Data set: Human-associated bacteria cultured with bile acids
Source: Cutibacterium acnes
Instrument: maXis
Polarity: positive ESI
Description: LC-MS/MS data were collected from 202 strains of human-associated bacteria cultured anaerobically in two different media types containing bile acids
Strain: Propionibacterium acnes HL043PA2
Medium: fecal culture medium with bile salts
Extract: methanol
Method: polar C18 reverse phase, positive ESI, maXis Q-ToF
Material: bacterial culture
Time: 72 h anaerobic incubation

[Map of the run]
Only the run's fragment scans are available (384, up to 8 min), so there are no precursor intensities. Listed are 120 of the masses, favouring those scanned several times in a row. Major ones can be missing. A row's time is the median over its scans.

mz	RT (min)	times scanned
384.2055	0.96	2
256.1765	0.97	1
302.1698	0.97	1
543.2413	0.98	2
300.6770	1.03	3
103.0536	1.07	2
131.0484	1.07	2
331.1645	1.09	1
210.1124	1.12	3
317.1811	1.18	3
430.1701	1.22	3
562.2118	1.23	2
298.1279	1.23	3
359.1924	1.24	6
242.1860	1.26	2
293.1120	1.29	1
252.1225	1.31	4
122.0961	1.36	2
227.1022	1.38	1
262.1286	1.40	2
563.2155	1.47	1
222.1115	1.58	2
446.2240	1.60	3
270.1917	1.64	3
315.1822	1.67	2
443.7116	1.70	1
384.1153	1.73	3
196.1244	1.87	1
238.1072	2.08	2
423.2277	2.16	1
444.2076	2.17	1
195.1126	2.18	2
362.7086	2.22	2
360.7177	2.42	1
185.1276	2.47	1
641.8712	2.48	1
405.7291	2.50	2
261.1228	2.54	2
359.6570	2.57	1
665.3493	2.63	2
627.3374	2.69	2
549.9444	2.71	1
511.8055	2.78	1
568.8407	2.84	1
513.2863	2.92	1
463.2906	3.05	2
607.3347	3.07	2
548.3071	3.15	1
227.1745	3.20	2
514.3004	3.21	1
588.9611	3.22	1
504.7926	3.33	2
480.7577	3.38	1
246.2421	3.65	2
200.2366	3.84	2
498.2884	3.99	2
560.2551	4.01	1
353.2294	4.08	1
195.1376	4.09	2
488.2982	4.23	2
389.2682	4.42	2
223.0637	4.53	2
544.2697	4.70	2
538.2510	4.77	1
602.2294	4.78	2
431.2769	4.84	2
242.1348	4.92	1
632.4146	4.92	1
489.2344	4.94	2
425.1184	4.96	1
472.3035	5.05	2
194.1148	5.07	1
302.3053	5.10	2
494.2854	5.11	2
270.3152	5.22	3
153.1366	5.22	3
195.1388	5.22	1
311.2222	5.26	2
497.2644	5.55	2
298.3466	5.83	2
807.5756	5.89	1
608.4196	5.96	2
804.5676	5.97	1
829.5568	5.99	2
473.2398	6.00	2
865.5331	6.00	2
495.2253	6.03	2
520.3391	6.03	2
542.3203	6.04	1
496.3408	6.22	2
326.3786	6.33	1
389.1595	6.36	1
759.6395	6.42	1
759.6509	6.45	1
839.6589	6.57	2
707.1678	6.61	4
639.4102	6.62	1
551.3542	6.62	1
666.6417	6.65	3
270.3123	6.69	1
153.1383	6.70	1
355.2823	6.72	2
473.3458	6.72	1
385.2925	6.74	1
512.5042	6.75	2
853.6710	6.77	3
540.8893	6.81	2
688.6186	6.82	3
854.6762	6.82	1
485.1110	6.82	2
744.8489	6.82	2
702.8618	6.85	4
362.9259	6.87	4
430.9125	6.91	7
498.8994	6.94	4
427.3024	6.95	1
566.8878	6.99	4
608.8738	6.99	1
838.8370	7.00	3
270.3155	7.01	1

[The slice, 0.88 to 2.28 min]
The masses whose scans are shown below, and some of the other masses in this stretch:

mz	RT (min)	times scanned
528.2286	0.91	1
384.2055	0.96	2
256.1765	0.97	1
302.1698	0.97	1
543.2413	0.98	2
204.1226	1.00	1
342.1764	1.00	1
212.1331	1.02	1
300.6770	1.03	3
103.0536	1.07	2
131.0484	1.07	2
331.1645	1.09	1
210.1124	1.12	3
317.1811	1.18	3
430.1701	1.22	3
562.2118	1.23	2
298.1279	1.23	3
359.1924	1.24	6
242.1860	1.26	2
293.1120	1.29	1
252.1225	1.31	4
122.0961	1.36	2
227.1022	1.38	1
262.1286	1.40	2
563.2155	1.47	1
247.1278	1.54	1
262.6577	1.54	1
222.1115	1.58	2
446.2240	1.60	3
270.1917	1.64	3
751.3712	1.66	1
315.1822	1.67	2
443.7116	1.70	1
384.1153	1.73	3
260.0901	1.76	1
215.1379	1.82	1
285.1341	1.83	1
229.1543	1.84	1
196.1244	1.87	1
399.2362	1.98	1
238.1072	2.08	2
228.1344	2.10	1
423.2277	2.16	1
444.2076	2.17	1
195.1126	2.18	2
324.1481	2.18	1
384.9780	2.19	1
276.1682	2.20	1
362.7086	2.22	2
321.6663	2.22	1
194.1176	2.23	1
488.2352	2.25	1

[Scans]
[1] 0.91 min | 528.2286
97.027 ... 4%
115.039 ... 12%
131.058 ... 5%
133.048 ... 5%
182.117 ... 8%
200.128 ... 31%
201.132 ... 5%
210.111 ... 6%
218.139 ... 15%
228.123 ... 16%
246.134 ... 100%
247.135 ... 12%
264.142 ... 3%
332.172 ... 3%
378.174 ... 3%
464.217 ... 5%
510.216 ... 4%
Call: The ion is C21H38NO14+. Estimated probability 0.97.
Peaks:
510.216 C21H36NO13+
246.134 C11H20NO5+
228.123 C11H18NO4+
218.139 C10H20NO4+
210.111 C11H16NO3+
200.128 C10H18NO3+
182.117 C10H16NO2+
115.039 C5H7O3+

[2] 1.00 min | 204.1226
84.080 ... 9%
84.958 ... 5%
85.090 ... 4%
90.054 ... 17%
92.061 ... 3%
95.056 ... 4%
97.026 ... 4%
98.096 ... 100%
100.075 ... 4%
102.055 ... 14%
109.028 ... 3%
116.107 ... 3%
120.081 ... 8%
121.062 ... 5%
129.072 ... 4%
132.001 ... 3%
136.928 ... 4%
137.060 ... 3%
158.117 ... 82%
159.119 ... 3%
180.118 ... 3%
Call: The ion is C9H18NO4+. Estimated probability 1.00.
Peaks:
158.117 C8H16NO2+
120.081 C8H10N+
102.055 C4H8NO2+
98.096 C6H12N+
84.080 C5H10N+

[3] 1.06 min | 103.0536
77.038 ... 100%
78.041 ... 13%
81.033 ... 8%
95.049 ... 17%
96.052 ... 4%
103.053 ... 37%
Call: The ion is C8H7+. Estimated probability 0.99.
Peaks:
103.053 C8H7+ precursor
77.038 C6H5+

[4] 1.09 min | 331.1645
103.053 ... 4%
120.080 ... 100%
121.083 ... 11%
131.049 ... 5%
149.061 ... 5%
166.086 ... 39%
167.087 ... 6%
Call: The ion is C18H23N2O4+. Estimated probability 1.00.
Peaks:
166.086 C9H12NO2+
131.049 C9H7O+
120.080 C8H10N+

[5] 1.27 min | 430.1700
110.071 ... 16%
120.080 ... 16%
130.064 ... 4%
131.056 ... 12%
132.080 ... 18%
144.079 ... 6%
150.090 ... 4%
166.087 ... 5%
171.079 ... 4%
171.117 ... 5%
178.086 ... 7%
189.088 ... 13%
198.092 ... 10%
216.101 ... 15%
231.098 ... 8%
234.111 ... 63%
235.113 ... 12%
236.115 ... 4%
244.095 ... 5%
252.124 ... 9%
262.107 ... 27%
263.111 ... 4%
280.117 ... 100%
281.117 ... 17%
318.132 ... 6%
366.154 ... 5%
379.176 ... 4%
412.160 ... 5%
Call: Likely formula C19H27NO10 ([M+H]+, ion C19H28NO10+). Estimated probability 0.91.
Peaks:
412.160 C19H26NO9+
366.154 C18H24NO7+
318.132 C17H20NO5+
281.117 C18H17O3+
280.117 C14H18NO5+
262.107 C14H16NO4+
252.124 C13H18NO4+
234.111 C13H16NO3+
216.101 C13H14NO2+
198.092 C13H12NO+
178.086 C10H12NO2+
171.117 C13H15+
132.080 C9H10N+
120.080 C8H10N+

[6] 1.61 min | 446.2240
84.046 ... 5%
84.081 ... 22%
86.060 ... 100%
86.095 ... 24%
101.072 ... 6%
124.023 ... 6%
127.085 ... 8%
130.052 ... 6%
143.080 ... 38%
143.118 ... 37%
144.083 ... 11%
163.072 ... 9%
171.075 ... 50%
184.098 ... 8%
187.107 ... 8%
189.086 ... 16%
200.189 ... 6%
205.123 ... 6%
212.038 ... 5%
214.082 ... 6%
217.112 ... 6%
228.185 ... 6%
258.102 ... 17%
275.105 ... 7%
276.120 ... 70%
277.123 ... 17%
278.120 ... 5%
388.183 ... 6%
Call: Likely formula C18H31N5O8 ([M+H]+, ion C18H32N5O8+). Estimated probability 0.92.
Peaks:
388.183 C15H26N5O7+
276.120 C10H18N3O6+
214.082 C8H12N3O4+
205.123 C13H17O2+
187.107 C8H15N2O3+
171.075 C5H9N5O2+•
163.072 C5H11N2O4+
143.118 C7H15N2O+
124.023 C2H6NO5+
101.072 C4H9N2O+
86.060 C4H8NO+
84.081 C5H10N+
Ranked candidates for C18H31N5O8 [M+H]+:
CC(C)CC(NC(=O)CN)C(=O)N1CC(O)CC1C(=O)NCC(=O)NC(CO)C(=O)O (in silico) 0.07
CCC(C)C(NC(=O)CN)C(=O)N1CC(O)CC1C(=O)NCC(=O)NC(CO)C(=O)O (in silico) 0.04
other 0.89

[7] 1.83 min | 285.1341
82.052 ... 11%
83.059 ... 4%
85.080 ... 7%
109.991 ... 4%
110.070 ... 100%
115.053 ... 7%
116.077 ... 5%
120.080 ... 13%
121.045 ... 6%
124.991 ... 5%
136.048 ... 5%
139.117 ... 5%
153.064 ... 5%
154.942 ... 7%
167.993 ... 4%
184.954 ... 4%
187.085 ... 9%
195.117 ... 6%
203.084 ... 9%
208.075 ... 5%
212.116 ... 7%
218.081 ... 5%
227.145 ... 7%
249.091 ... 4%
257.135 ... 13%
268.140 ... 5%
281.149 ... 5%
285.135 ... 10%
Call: Tentative composition C15H17N4O2+. This scan alone may not settle the call.

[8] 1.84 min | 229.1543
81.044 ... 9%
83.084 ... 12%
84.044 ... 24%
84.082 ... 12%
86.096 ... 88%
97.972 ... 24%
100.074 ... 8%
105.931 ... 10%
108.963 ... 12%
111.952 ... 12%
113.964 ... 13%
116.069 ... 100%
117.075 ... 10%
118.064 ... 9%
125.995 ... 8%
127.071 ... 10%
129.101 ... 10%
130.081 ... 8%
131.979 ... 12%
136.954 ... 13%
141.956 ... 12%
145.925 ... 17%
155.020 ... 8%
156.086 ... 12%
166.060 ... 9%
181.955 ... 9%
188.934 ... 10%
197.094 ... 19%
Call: The ion is C11H21N2O3+. Some main peaks are unassigned, so the spectrum may be mixed.

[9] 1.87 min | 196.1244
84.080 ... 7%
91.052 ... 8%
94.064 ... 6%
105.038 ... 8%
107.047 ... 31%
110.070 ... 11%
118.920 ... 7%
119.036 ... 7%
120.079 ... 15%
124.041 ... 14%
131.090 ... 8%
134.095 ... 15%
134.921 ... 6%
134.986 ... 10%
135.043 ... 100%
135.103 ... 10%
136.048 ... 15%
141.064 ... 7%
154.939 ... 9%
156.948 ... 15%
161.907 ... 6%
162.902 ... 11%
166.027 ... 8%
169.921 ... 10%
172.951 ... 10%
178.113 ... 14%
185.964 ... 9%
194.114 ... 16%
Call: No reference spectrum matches. No confident formula. Mass differences fit H2O to 178.113.

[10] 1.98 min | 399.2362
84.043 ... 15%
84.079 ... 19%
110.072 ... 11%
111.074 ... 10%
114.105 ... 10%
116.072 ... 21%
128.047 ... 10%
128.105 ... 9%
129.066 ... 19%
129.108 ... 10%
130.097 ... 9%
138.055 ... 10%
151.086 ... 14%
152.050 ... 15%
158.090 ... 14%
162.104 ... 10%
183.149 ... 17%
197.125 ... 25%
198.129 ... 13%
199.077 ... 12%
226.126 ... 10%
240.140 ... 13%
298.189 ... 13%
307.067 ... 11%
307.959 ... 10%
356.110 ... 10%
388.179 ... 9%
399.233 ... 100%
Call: Likely formula C17H30N6O5 ([M+H]+, ion C17H31N6O5+). This scan alone may not settle the call. Estimated probability 0.90.
Peaks:
399.233 C17H31N6O5+ precursor
198.129 C14H16N+
197.125 C5H17N4O4+
183.149 C10H19N2O+
162.104 C11H14O+•
152.050 C11H6N+
151.086 C8H11N2O+
138.055 C7H8NO2+
130.097 C5H12N3O+
129.066 C5H9N2O2+
110.072 C5H8N3+
84.043 C4H6NO+
Ranked candidates for C17H30N6O5 [M+H]+:
CC(C)CC(NC(=O)C1CCC(=O)N1)C(=O)NC(CCCN=C(N)N)C(=O)O 0.21
Pyroglutamylisoleucylarginine, CCC(C)C(NC(=O)C1CCC(=O)N1)C(=O)NC(CCCN=C(N)N)C(=O)O 0.17
other 0.62

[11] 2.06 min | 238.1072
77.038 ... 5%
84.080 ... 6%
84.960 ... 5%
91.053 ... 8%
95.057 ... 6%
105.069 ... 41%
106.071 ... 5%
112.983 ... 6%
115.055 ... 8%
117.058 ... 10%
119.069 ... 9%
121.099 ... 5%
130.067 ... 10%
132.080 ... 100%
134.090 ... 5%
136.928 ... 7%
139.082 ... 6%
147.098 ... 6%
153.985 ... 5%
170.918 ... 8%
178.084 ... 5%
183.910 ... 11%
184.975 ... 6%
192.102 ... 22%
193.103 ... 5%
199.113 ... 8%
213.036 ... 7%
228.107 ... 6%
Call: Likely formula C12H15NO4 ([M+H]+, ion C12H16NO4+). Estimated probability 0.89.
Peaks:
192.102 C11H14NO2+
132.080 C9H10N+
119.069 C5H11O3+
77.038 C6H5+

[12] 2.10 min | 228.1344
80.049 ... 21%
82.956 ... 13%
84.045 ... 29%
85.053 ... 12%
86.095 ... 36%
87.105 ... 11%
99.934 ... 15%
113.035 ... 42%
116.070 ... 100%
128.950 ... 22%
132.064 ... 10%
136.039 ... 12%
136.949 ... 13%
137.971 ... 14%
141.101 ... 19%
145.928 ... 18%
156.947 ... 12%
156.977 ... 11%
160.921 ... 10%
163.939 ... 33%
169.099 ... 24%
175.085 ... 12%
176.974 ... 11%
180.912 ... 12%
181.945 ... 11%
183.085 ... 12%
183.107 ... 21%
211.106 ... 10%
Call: Tentative composition C10H18N3O3+. Some main peaks are unassigned, so the spectrum may be mixed.

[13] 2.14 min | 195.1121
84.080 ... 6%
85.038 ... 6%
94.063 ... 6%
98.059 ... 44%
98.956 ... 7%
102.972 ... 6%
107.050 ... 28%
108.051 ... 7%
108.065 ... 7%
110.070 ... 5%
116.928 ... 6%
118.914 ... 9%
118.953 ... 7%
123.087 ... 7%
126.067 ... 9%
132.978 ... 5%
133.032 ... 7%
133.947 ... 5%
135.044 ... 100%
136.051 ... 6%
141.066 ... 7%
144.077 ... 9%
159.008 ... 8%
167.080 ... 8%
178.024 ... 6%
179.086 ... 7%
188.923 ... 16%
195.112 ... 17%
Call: Likely formula C10H14N2O2 ([M+H]+, ion C10H15N2O2+). This scan alone may not settle the call. Estimated probability 0.83.
Peaks:
195.112 C10H15N2O2+ precursor
141.066 C6H9N2O2+
135.044 C8H7O2+
107.050 C7H7O+
98.059 C5H8NO+
84.080 C5H10N+

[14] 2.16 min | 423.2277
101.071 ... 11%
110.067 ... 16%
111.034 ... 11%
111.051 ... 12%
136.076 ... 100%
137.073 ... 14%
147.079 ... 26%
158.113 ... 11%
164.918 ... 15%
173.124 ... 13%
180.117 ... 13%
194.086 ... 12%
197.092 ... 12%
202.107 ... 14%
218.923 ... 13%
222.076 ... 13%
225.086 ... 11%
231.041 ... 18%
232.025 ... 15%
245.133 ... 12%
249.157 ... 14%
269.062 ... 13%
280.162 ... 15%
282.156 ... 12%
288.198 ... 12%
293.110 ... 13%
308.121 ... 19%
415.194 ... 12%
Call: Tentative composition C25H31N2O4+. Some main peaks are unassigned, so the spectrum may be mixed.

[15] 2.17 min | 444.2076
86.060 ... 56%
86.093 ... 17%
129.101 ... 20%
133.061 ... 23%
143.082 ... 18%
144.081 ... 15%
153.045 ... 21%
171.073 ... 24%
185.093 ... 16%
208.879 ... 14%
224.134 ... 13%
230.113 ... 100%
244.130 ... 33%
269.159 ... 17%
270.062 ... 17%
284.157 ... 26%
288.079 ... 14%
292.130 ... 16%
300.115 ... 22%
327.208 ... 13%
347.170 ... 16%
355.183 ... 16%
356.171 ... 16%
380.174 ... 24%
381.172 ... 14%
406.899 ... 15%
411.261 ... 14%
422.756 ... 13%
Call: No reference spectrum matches. No confident formula. Low-mass fragments fit 144.081 C10H10N+, 86.060 C4H8NO+.

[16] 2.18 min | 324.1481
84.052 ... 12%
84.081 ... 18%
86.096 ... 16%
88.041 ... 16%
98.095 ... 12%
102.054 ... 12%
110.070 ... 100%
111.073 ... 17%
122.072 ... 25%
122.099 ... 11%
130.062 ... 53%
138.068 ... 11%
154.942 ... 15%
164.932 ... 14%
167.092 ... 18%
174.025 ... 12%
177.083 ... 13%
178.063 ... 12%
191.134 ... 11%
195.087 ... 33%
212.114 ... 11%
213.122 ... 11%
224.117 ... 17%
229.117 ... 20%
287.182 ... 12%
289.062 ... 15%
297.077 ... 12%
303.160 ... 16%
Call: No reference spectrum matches. No confident formula. Low-mass fragments fit 110.070 C5H8N3+, 86.096 C5H12N+, 84.081 C5H10N+.

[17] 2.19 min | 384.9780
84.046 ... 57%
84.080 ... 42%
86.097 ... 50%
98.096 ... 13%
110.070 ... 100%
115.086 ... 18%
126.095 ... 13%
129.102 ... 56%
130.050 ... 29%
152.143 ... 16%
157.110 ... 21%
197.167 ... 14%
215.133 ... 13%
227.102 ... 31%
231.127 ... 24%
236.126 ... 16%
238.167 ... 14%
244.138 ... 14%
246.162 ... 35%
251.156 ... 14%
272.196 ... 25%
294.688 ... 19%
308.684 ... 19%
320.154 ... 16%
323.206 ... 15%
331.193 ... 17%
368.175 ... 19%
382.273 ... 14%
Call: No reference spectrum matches. No confident formula. Low-mass fragments fit 152.143 C10H18N+, 130.050 C5H8NO3+, 129.102 C6H13N2O+, 115.086 C5H11N2O+, 110.070 C5H8N3+, 98.096 C6H12N+, 86.097 C5H12N+, 84.080 C5H10N+.

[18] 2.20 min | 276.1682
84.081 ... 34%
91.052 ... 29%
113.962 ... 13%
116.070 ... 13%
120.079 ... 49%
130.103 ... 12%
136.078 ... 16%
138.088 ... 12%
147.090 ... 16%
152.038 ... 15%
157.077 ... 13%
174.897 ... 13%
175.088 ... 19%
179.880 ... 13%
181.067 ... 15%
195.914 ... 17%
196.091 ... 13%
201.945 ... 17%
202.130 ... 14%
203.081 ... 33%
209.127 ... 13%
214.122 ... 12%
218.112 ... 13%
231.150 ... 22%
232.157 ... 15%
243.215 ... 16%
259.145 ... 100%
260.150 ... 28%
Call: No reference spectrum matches. No confident formula. Low-mass fragments fit 116.070 C5H10NO2+, 84.081 C5H10N+.

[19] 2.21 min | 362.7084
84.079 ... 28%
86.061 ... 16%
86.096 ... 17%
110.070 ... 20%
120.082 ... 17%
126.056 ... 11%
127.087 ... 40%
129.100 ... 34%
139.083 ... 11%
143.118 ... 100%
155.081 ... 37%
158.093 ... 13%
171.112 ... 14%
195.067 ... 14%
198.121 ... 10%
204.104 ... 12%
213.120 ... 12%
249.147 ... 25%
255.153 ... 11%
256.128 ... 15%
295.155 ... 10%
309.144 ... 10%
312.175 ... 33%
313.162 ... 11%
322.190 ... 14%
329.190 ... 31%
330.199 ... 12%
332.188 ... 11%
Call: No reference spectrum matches. No confident formula. Low-mass fragments fit 143.118 C7H15N2O+, 127.087 C6H11N2O+, 86.096 C5H12N+, 86.061 C4H8NO+.

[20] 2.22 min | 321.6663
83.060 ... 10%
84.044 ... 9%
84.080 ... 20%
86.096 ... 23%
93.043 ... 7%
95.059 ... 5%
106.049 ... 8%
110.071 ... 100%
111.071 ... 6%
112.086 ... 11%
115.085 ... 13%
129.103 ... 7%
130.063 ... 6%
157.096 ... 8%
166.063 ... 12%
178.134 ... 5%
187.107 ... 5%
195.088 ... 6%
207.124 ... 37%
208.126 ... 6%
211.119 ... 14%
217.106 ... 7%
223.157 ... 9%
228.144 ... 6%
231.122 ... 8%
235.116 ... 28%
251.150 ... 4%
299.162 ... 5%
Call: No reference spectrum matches. No confident formula. Low-mass fragments fit 112.086 C5H10N3+, 110.071 C5H8N3+, 106.049 C3H8NO3+, 86.096 C5H12N+, 84.080 C5H10N+, 84.044 C4H6NO+, 83.060 C4H7N2+.

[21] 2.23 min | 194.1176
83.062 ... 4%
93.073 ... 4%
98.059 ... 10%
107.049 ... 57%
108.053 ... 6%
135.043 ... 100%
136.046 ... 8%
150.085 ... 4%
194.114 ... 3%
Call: The ion is C11H16NO2+. Estimated probability 1.00.
Peaks:
135.043 C8H7O2+
107.049 C7H7O+
98.059 C5H8NO+
Ranked candidates:
(4-carboxyphenyl)methyl-trimethylazanium, C[N+](C)(C)Cc1ccc(C(=O)O)cc1 as [M]+ 0.14
2-phenyl-2-(trimethylazaniumyl)acetate, C[N+](C)(C)C(C(=O)[O-])c1ccccc1 as [M+H]+ 0.03
C[N+](C)(C)CC(=O)c1ccc(O)cc1 as [M]+ (in silico) 0.03
other 0.80

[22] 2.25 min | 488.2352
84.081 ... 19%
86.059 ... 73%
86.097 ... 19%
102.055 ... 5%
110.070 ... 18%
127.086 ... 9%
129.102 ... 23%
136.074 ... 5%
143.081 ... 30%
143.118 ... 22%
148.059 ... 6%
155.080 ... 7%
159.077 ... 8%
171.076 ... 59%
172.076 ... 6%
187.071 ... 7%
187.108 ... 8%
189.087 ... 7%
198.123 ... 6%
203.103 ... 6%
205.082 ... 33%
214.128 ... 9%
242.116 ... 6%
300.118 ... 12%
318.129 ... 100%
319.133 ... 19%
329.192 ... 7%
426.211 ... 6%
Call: Likely formula C20H33N5O9 ([M+H]+, ion C20H34N5O9+). Estimated probability 0.75.
Peaks:
329.192 C12H29N2O8+
318.129 C12H20N3O7+
300.118 C12H18N3O6+
205.082 C7H13N2O5+
203.103 C8H15N2O4+
198.123 C9H16N3O2+
189.087 C7H13N2O4+
187.108 C8H15N2O3+
187.071 C7H11N2O4+
171.076 C7H11N2O3+
159.077 C6H11N2O3+
143.118 C7H15N2O+
143.081 C6H11N2O2+
129.102 C6H13N2O+
102.055 C4H8NO2+
86.097 C5H12N+
84.081 C5H10N+
Ranked candidates for C20H33N5O9 [M+H]+:
CC(C)CC(NC(=O)CN)C(=O)N1CC(O)CC1C(=O)NCC(=O)NC(CCC(=O)O)C(=O)O 0.25
CCC(C)C(NC(=O)CN)C(=O)N1CC(O)CC1C(=O)NCC(=O)NC(CCC(=O)O)C(=O)O (in silico) 0.03
other 0.72

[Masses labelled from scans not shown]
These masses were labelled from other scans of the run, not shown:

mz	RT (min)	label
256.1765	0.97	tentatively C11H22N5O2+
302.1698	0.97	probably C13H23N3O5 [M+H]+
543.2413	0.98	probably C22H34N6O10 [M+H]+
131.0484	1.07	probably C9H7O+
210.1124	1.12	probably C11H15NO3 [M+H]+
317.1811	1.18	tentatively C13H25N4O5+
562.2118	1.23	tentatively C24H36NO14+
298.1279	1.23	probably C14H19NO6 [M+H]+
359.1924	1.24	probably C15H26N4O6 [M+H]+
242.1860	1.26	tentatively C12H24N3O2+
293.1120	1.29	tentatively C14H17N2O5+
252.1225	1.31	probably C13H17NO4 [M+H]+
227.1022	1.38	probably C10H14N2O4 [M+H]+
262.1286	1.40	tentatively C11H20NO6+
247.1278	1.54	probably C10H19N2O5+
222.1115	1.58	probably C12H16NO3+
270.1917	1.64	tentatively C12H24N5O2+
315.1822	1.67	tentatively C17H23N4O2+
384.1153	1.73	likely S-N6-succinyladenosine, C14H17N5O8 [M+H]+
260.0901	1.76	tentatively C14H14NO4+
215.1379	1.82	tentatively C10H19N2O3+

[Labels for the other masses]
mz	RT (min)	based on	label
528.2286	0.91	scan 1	C21H38NO14+
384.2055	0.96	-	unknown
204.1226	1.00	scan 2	C9H18NO4+
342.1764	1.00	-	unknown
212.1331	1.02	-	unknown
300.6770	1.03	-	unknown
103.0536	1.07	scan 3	C8H7+
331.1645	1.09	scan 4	C18H23N2O4+
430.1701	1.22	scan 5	probably C19H27NO10 [M+H]+
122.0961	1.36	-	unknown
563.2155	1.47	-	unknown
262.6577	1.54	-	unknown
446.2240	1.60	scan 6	probably C18H31N5O8 [M+H]+
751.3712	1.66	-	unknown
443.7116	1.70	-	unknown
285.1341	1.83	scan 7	tentatively C15H17N4O2+
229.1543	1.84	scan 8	probably C11H21N2O3+ (the spectrum may be mixed)
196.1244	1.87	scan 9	unknown
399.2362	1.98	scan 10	probably C17H30N6O5 [M+H]+
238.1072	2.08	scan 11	probably C12H15NO4 [M+H]+
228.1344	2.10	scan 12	tentatively C10H18N3O3+ (the spectrum may be mixed)
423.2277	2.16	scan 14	tentatively C25H31N2O4+ (the spectrum may be mixed)
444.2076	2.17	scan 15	unknown
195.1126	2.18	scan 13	probably C10H14N2O2 [M+H]+
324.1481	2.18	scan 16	unknown
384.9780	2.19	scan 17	unknown
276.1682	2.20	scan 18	unknown
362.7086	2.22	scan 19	unknown
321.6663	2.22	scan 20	unknown
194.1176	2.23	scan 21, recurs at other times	C11H16NO2+ (perhaps background, or a peak's tail)
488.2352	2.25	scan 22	probably C20H33N5O9 [M+H]+